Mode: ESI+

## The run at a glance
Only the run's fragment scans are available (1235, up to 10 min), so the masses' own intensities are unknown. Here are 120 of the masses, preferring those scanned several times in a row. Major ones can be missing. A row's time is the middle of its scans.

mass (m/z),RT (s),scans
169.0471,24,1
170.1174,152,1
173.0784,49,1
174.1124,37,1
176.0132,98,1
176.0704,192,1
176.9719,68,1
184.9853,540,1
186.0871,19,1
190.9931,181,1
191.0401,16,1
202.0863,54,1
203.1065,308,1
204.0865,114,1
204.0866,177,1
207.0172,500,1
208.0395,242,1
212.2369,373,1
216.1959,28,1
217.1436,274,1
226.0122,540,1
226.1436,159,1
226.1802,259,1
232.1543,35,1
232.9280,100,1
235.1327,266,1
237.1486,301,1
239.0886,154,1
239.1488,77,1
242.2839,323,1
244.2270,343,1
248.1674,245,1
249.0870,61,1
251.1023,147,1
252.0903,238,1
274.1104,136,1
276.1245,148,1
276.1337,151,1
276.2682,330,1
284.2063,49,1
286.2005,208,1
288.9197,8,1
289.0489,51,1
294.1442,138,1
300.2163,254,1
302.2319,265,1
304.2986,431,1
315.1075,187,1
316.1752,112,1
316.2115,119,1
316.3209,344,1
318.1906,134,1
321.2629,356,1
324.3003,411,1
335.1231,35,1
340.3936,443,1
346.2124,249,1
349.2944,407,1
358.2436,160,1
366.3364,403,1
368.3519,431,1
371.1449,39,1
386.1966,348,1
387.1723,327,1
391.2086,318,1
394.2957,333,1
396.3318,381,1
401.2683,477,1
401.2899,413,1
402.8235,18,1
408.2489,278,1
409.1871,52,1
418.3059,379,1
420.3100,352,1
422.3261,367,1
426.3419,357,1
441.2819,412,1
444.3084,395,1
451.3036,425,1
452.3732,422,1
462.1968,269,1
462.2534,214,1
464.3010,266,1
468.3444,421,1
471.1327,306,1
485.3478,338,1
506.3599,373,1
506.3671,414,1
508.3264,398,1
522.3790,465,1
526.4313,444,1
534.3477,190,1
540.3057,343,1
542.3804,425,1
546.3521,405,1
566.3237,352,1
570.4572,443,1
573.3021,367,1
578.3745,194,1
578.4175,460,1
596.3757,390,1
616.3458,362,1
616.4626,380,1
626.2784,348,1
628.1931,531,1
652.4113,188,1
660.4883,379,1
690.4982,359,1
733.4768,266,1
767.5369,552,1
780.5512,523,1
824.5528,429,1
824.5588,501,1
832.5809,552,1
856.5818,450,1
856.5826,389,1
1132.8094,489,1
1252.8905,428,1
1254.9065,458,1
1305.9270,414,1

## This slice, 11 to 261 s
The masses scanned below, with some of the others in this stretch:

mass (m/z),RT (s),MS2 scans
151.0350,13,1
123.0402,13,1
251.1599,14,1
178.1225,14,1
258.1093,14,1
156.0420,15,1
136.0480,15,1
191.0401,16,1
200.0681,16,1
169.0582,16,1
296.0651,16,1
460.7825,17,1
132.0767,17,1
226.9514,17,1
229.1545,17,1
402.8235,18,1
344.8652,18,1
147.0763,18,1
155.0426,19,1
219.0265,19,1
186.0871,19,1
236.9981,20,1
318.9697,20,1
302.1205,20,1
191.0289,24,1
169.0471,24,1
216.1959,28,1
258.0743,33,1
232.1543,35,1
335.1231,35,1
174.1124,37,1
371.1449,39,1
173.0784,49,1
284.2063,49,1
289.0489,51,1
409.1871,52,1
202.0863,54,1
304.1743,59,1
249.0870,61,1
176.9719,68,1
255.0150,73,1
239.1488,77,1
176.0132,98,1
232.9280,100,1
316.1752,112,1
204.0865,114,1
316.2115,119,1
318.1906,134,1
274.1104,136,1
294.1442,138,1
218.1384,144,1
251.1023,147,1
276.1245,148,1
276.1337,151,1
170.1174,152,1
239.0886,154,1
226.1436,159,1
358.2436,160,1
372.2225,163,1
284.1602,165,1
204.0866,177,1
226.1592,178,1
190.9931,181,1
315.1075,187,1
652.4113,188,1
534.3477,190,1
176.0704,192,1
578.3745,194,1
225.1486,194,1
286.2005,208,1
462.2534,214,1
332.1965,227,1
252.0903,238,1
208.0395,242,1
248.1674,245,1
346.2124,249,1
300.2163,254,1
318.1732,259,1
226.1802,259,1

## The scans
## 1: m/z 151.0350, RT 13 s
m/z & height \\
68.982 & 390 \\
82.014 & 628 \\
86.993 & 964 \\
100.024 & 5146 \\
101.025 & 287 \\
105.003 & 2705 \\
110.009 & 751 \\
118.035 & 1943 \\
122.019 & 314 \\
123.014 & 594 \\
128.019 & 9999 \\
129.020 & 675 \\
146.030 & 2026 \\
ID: Probably not a sample metabolite as such: magnesium adduct ion, MgC5H7N2O2+. Confidence 0.79.

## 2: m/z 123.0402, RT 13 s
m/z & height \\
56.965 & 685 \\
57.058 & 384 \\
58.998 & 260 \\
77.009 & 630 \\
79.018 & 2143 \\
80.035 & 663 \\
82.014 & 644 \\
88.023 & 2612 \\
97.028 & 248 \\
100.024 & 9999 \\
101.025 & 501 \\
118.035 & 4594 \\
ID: Probably not a sample metabolite as such: magnesium adduct ion, MgC4H7N2O+. Confidence 0.70.

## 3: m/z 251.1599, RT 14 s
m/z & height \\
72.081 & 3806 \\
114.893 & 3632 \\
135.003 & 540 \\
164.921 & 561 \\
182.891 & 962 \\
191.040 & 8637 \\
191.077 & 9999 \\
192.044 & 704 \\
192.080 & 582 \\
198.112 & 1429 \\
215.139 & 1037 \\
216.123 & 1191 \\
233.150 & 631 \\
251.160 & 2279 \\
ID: The ion is C10H23N2O5+. A better scan would help confirm this. Some main peaks are unassigned, so the spectrum may be mixed.

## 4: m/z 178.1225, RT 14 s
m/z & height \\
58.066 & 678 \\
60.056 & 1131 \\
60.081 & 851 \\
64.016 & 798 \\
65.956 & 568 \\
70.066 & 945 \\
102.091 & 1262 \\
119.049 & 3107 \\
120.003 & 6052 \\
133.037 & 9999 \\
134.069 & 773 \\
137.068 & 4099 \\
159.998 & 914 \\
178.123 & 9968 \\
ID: Tentative composition C11H16NO+. A better scan would help confirm this.

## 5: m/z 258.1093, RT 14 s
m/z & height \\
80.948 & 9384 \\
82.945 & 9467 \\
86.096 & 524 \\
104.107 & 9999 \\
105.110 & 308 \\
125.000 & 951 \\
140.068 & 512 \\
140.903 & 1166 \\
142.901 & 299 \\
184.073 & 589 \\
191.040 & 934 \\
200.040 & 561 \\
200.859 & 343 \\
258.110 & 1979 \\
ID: Tentative composition C8H21NO6P+. A better scan would help confirm this. Some main peaks are unassigned, so the spectrum may be mixed.

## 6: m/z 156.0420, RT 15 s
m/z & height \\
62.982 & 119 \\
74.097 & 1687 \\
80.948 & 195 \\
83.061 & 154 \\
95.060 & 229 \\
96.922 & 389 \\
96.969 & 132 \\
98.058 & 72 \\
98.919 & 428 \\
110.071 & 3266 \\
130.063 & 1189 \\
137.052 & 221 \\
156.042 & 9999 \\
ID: Likely inorganic or metal-containing ion. A better scan would help confirm this. Confidence 0.78.

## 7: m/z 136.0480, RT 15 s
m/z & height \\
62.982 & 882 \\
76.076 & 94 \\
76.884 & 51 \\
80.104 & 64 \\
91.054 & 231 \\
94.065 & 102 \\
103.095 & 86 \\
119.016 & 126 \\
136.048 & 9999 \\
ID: Tentative composition C4H7N3NaO+. Another ion of the same compound would help confirm this.

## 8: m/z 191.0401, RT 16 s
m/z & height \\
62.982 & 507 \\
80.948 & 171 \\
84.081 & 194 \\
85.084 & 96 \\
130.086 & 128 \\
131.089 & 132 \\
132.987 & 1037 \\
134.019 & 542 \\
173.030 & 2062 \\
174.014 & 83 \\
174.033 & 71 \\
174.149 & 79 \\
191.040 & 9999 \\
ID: Neutral losses: H2O to 173.030. No confident formula. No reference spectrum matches.

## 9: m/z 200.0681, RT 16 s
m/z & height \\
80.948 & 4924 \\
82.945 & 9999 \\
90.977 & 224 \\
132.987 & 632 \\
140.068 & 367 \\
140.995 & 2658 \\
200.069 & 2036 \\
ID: The ion is C7H15KNO3+. Another ion of the same compound would help confirm this. Some main peaks are unassigned, so the spectrum may be mixed.

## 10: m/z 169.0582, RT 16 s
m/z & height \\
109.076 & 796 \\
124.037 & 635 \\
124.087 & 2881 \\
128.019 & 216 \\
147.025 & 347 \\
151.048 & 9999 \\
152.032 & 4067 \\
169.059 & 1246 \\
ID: Likely Glutamine, NC(=O)CCC(N)C(=O)O (C5H10N2O3, [M+Na]+). Confidence 0.82. Likely class: Carboxylic acids and derivatives.
Peak assignments: 124.037 C4H7NNaO2+ (loss of CH3NO); 151.048 C5H8N2NaO2+ (loss of H2O); 152.032 C5H7NNaO3+ (loss of NH3); 169.059 C5H10N2NaO3+ (precursor)
Chance of each structure for C5H10N2O3 [M+Na]+: Glutamine, NC(=O)CCC(N)C(=O)O 82%; other 18%

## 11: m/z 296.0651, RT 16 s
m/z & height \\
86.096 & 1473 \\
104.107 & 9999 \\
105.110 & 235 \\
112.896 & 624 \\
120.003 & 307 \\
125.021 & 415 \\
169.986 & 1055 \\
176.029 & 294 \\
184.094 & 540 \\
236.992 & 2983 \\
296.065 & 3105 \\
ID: Likely Glycero-3-phosphocholine, C[N+](C)(C)CCOP(=O)([O-])OCC(O)CO (C8H20NO6P, [M+K]+). Confidence 0.80.
Peak assignments: 86.096 C5H12N+; 104.107 C5H14NO+ choline; 236.992 C5H11KO6P+ from *CCOP(=O)([O-])OCC(O)CO; 296.065 C8H20KNO6P+ (precursor)
Chance of each structure for C8H20NO6P [M+K]+: Glycero-3-phosphocholine, C[N+](C)(C)CCOP(=O)([O-])OCC(O)CO 80%; other 20%

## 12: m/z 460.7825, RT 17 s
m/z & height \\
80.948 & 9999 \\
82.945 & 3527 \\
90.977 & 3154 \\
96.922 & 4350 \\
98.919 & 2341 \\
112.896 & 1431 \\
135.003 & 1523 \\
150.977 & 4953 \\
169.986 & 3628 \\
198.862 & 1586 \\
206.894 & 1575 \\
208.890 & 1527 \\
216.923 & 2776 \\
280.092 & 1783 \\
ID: Likely inorganic or metal-containing ion. Confidence 0.80.

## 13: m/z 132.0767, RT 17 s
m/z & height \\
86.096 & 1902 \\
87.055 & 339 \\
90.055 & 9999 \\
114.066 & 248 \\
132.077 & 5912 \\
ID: Likely Creatine, CN(CC(=O)O)C(=N)N (C4H9N3O2, [M+H]+). Confidence 0.89. Likely class: Carboxylic acids and derivatives.
Peak assignments: 90.055 C3H8NO2+ (loss of CH2N2); 132.077 C4H10N3O2+ (precursor)
Chance of each structure for C4H9N3O2 [M+H]+: Creatine, CN(CC(=O)O)C(=N)N 89%; other 11%

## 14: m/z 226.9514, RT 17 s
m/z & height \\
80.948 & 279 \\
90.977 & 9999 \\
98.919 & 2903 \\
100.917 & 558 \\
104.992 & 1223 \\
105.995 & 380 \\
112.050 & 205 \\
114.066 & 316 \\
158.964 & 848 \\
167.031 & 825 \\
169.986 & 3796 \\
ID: Likely salt cluster ion. Confidence 0.80.

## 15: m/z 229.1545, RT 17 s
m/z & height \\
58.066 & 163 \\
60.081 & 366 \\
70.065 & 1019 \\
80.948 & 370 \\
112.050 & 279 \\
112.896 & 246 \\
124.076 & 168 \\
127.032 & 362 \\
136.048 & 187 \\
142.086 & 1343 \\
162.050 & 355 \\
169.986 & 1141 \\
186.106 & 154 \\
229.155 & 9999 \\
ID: The ion is C11H21N2O3+.

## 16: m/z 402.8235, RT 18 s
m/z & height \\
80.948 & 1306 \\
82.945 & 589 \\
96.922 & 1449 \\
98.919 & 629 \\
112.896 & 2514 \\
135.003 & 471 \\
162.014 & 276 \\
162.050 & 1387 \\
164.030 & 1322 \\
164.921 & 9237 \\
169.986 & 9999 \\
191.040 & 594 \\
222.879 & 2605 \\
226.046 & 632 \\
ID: Likely inorganic or metal-containing ion. Confidence 0.80.

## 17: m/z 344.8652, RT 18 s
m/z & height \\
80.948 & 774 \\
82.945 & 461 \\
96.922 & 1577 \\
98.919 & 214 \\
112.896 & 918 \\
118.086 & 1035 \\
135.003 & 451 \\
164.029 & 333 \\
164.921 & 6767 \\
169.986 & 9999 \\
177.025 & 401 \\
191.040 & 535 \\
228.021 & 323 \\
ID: Likely inorganic or metal-containing ion. Confidence 0.80.

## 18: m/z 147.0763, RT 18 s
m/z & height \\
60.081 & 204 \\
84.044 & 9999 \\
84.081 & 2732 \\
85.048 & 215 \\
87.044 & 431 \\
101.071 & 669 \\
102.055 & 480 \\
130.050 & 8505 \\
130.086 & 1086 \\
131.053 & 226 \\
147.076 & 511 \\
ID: Elutes with scan 10, and together they fit one molecule, C5H10N2O3, as [M+Na]+ there and [M+H]+ here. Neutral formula C5H10N2O3 ([M+H]+); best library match Glutamine, SMILES O=C(N)CCC(N)C(=O)O.
Peak assignments: 84.044 C4H6NO+ (loss of CH5NO2); 101.071 C4H9N2O+ (loss of CH2O2); 102.055 C4H8NO2+ (loss of CH3NO); 130.050 C5H8NO3+ (loss of NH3); 147.076 C5H11N2O3+ (precursor)

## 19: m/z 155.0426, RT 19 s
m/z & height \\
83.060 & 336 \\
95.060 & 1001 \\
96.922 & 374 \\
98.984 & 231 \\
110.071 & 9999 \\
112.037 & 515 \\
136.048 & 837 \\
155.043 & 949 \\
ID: The ion is C4H8N2NaO3+. Some main peaks are unassigned, so the spectrum may be mixed.

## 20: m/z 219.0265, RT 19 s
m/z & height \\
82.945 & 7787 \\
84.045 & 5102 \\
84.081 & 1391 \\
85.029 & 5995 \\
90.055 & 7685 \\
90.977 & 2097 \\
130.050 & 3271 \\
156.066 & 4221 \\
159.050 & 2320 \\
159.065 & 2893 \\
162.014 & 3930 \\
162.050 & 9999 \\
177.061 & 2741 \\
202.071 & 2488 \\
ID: Low-mass fragments fit 130.050 C5H8NO3+, 90.055 C3H8NO2+, 85.029 C4H5O2+, 84.045 C4H6NO+. Possible markers: 84.045 (glutamate or glutamine fragment). No confident formula. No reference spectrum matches.

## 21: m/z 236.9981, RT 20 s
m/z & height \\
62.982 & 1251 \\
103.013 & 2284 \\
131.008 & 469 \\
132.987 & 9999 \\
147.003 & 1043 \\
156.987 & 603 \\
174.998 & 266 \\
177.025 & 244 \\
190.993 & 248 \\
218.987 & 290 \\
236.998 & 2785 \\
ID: Ranked ion formulas (unconfirmed): C8H10ClO4S+ 0.09. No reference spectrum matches.

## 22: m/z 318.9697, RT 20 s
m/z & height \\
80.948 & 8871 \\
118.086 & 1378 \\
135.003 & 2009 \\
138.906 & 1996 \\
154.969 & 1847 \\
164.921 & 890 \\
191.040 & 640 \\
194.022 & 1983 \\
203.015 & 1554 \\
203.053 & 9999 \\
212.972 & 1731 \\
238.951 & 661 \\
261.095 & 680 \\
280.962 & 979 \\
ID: Neutral losses: C6H12O6 to 138.906. Low-mass fragments fit 118.086 C5H12NO2+. No confident formula. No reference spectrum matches.

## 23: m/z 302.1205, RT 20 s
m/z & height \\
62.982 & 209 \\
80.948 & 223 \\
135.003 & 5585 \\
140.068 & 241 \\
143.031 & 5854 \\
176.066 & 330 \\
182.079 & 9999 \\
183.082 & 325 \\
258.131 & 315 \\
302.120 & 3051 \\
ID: Likely CC(C)C(NC(C=O)C(O)C(O)C(O)CO)C(=O)O (C11H21NO7, [M+Na]+). A better scan would help confirm this. Confidence 0.75.
Peak assignments: 143.031 C4H8NaO4+; 182.079 C7H13NNaO3+; 302.120 C11H21NNaO7+ (precursor)
Chance of each structure for C11H21NO7 [M+Na]+: CC(C)C(NC(C=O)C(O)C(O)C(O)CO)C(=O)O 75%; other 25%

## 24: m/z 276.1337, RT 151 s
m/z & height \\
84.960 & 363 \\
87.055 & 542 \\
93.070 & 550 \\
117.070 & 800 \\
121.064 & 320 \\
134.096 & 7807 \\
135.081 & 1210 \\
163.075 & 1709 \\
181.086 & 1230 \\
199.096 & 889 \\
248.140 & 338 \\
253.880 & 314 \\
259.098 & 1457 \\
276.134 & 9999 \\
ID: Ion C14H18N3O3+; neutral C14H17N3O3, RDBE 8; structure open.
Peak assignments: 87.055 C3H7N2O+; 93.070 C7H9+; 117.070 C9H9+; 121.064 C8H9O+; 134.096 C9H12N+; 135.081 C9H11O+; 163.075 C10H11O2+; 181.086 C10H13O3+ (loss of C4H5N3); 248.140 C13H18N3O2+ (loss of CO); 276.134 C14H18N3O3+ (precursor)

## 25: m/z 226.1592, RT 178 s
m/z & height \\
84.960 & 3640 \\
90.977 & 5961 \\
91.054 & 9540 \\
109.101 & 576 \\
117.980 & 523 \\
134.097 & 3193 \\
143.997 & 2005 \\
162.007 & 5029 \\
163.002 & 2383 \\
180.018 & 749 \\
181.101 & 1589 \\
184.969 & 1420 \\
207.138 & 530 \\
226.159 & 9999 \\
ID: The ion is C16H20N+.

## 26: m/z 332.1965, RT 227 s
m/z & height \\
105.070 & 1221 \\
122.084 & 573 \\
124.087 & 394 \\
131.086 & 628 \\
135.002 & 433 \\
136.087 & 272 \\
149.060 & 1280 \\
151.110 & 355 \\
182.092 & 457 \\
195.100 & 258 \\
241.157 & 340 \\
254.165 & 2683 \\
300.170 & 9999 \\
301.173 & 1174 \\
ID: Formula only (level 4): C18H25N3O3, [M+H]+.
Peak assignments: 105.070 C8H9+; 131.086 C10H11+; 149.060 C9H9O2+; 182.092 C8H12N3O2+; 254.165 C16H20N3+ (loss of C2H6O3); 300.170 C17H22N3O2+ (loss of CH4O)

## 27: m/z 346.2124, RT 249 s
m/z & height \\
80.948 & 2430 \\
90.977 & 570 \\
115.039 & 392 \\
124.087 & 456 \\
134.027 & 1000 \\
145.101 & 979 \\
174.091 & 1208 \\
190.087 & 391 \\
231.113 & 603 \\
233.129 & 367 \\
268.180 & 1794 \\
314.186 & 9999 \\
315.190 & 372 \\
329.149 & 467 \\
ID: Tentative composition C19H28N3O3+. Confidence 0.54.
Peak assignments: 124.087 C6H10N3+; 145.101 C11H13+; 174.091 C11H12NO+; 231.113 C13H15N2O2+; 268.180 C17H22N3+ (loss of C2H6O3); 314.186 C18H24N3O2+ (loss of CH4O)

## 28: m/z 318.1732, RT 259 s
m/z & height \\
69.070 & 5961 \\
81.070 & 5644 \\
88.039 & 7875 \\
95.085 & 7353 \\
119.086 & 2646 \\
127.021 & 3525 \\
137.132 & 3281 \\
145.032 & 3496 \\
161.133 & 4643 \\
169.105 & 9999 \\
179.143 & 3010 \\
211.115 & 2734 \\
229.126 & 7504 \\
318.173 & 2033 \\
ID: C15H28NO4S+; most likely C15H27NO4S as [M+H]+. No structure assigned. Confidence 0.75. Likely class: Carboxylic acids and derivatives.
Peak assignments: 69.070 C5H9+; 81.070 C6H9+; 88.039 C3H6NO2+; 95.085 C7H11+; 119.086 C9H11+; 127.021 C6H7OS+; 137.132 C10H17+; 145.032 C6H9O2S+; 161.133 C12H17+; 169.105 C10H17S+; 179.143 C12H19O+; 211.115 C12H19OS+; 229.126 C12H21O2S+ (loss of C3H7NO2); 318.173 C15H28NO4S+ (precursor)
Chance of each structure for C15H27NO4S [M+H]+: CCCCCCC=CCC(CC(=O)O)SCC(N)C(=O)O (in silico) 5%; CCCCCCCC1CC(SCC(N)C(=O)O)CC(=O)O1 (in silico) 5%; other 90%

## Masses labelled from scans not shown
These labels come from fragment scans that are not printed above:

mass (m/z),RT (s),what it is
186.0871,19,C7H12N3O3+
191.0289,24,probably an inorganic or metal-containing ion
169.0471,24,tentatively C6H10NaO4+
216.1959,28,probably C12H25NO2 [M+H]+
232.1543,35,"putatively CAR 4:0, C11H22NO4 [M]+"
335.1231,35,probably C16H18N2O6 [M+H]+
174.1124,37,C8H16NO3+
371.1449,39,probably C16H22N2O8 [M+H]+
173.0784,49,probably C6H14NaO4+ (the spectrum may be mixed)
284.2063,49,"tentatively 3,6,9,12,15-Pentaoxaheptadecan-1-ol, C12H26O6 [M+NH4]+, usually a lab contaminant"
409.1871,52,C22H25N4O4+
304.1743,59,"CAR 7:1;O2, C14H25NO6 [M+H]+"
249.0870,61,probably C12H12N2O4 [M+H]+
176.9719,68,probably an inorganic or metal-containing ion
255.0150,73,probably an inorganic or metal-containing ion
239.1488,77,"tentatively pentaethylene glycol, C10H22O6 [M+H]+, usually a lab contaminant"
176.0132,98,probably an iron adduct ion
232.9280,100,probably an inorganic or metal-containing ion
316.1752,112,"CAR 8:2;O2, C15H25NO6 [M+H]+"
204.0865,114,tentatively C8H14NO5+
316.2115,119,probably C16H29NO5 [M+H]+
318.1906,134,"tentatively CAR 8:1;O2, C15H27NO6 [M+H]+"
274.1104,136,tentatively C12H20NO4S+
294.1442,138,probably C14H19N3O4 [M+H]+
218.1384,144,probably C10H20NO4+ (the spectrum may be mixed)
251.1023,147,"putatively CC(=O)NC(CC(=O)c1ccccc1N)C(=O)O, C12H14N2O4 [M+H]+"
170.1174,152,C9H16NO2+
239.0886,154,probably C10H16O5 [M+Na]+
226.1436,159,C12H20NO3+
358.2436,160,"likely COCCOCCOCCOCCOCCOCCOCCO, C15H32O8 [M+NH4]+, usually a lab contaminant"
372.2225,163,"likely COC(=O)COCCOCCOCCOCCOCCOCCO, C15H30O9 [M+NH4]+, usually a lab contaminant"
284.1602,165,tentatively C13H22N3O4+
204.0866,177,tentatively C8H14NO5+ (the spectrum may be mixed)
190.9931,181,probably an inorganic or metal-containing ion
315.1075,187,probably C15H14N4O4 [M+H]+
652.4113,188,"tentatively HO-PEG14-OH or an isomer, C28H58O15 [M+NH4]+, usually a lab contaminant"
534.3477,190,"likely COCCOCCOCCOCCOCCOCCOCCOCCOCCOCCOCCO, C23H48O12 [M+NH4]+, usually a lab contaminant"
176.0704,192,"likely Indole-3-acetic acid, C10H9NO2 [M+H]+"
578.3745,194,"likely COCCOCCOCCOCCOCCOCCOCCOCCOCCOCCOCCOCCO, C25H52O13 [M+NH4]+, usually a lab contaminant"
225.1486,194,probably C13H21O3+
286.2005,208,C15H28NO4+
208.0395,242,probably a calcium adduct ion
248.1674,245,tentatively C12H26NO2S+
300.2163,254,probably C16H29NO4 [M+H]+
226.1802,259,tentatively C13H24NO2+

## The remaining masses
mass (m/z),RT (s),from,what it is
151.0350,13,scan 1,probably a magnesium adduct ion
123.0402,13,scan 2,probably a magnesium adduct ion
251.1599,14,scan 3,probably C10H23N2O5+ (the spectrum may be mixed)
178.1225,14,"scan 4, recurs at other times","tentatively C11H16NO+ (perhaps background, or a peak's tail)"
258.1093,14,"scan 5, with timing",probably [M+H]+ of the molecule that gives 296.0651 (likely Glycero-3-phosphocholine)
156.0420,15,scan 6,probably an inorganic or metal-containing ion
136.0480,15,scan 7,tentatively C4H7N3NaO+
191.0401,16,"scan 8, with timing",probably [M+2Na-H]+ of the molecule that gives 147.0763 (putatively Glutamine)
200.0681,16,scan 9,probably C7H15KNO3+ (the spectrum may be mixed)
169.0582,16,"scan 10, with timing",probably [M+Na]+ of the molecule that gives 147.0763 (putatively Glutamine)
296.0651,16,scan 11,"likely Glycero-3-phosphocholine, C8H20NO6P [M+K]+"
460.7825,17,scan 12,probably an inorganic or metal-containing ion
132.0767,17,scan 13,"likely Creatine, C4H9N3O2 [M+H]+"
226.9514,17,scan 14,probably a salt cluster ion
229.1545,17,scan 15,probably C11H21N2O3+
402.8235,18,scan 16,probably an inorganic or metal-containing ion
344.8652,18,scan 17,probably an inorganic or metal-containing ion
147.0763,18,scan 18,"putatively Glutamine, C5H10N2O3 [M+H]+"
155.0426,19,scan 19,probably C4H8N2NaO3+ (the spectrum may be mixed)
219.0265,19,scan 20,unlabelled
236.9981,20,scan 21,unlabelled
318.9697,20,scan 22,unlabelled
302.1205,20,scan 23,"likely CC(C)C(NC(C=O)C(O)C(O)C(O)CO)C(=O)O, C11H21NO7 [M+Na]+"
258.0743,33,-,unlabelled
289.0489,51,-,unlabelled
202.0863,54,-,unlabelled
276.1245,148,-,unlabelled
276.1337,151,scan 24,C14H18N3O3+
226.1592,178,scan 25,probably C16H20N+
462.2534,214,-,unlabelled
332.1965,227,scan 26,probably C18H25N3O3 [M+H]+
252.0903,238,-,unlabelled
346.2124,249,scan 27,tentatively C19H28N3O3+
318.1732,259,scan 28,probably C15H27NO4S [M+H]+

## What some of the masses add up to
- At 16 s, 2 masses probably come from one molecule, likely Glycero-3-phosphocholine (C8H20NO6P): 296.0651 [M+K]+ and 258.1093 [M+H]+.
- At 18 s, 3 masses probably come from one molecule, putatively Glutamine (C5H10N2O3): 147.0763 [M+H]+, 169.0582 [M+Na]+ and 191.0401 [M+2Na-H]+.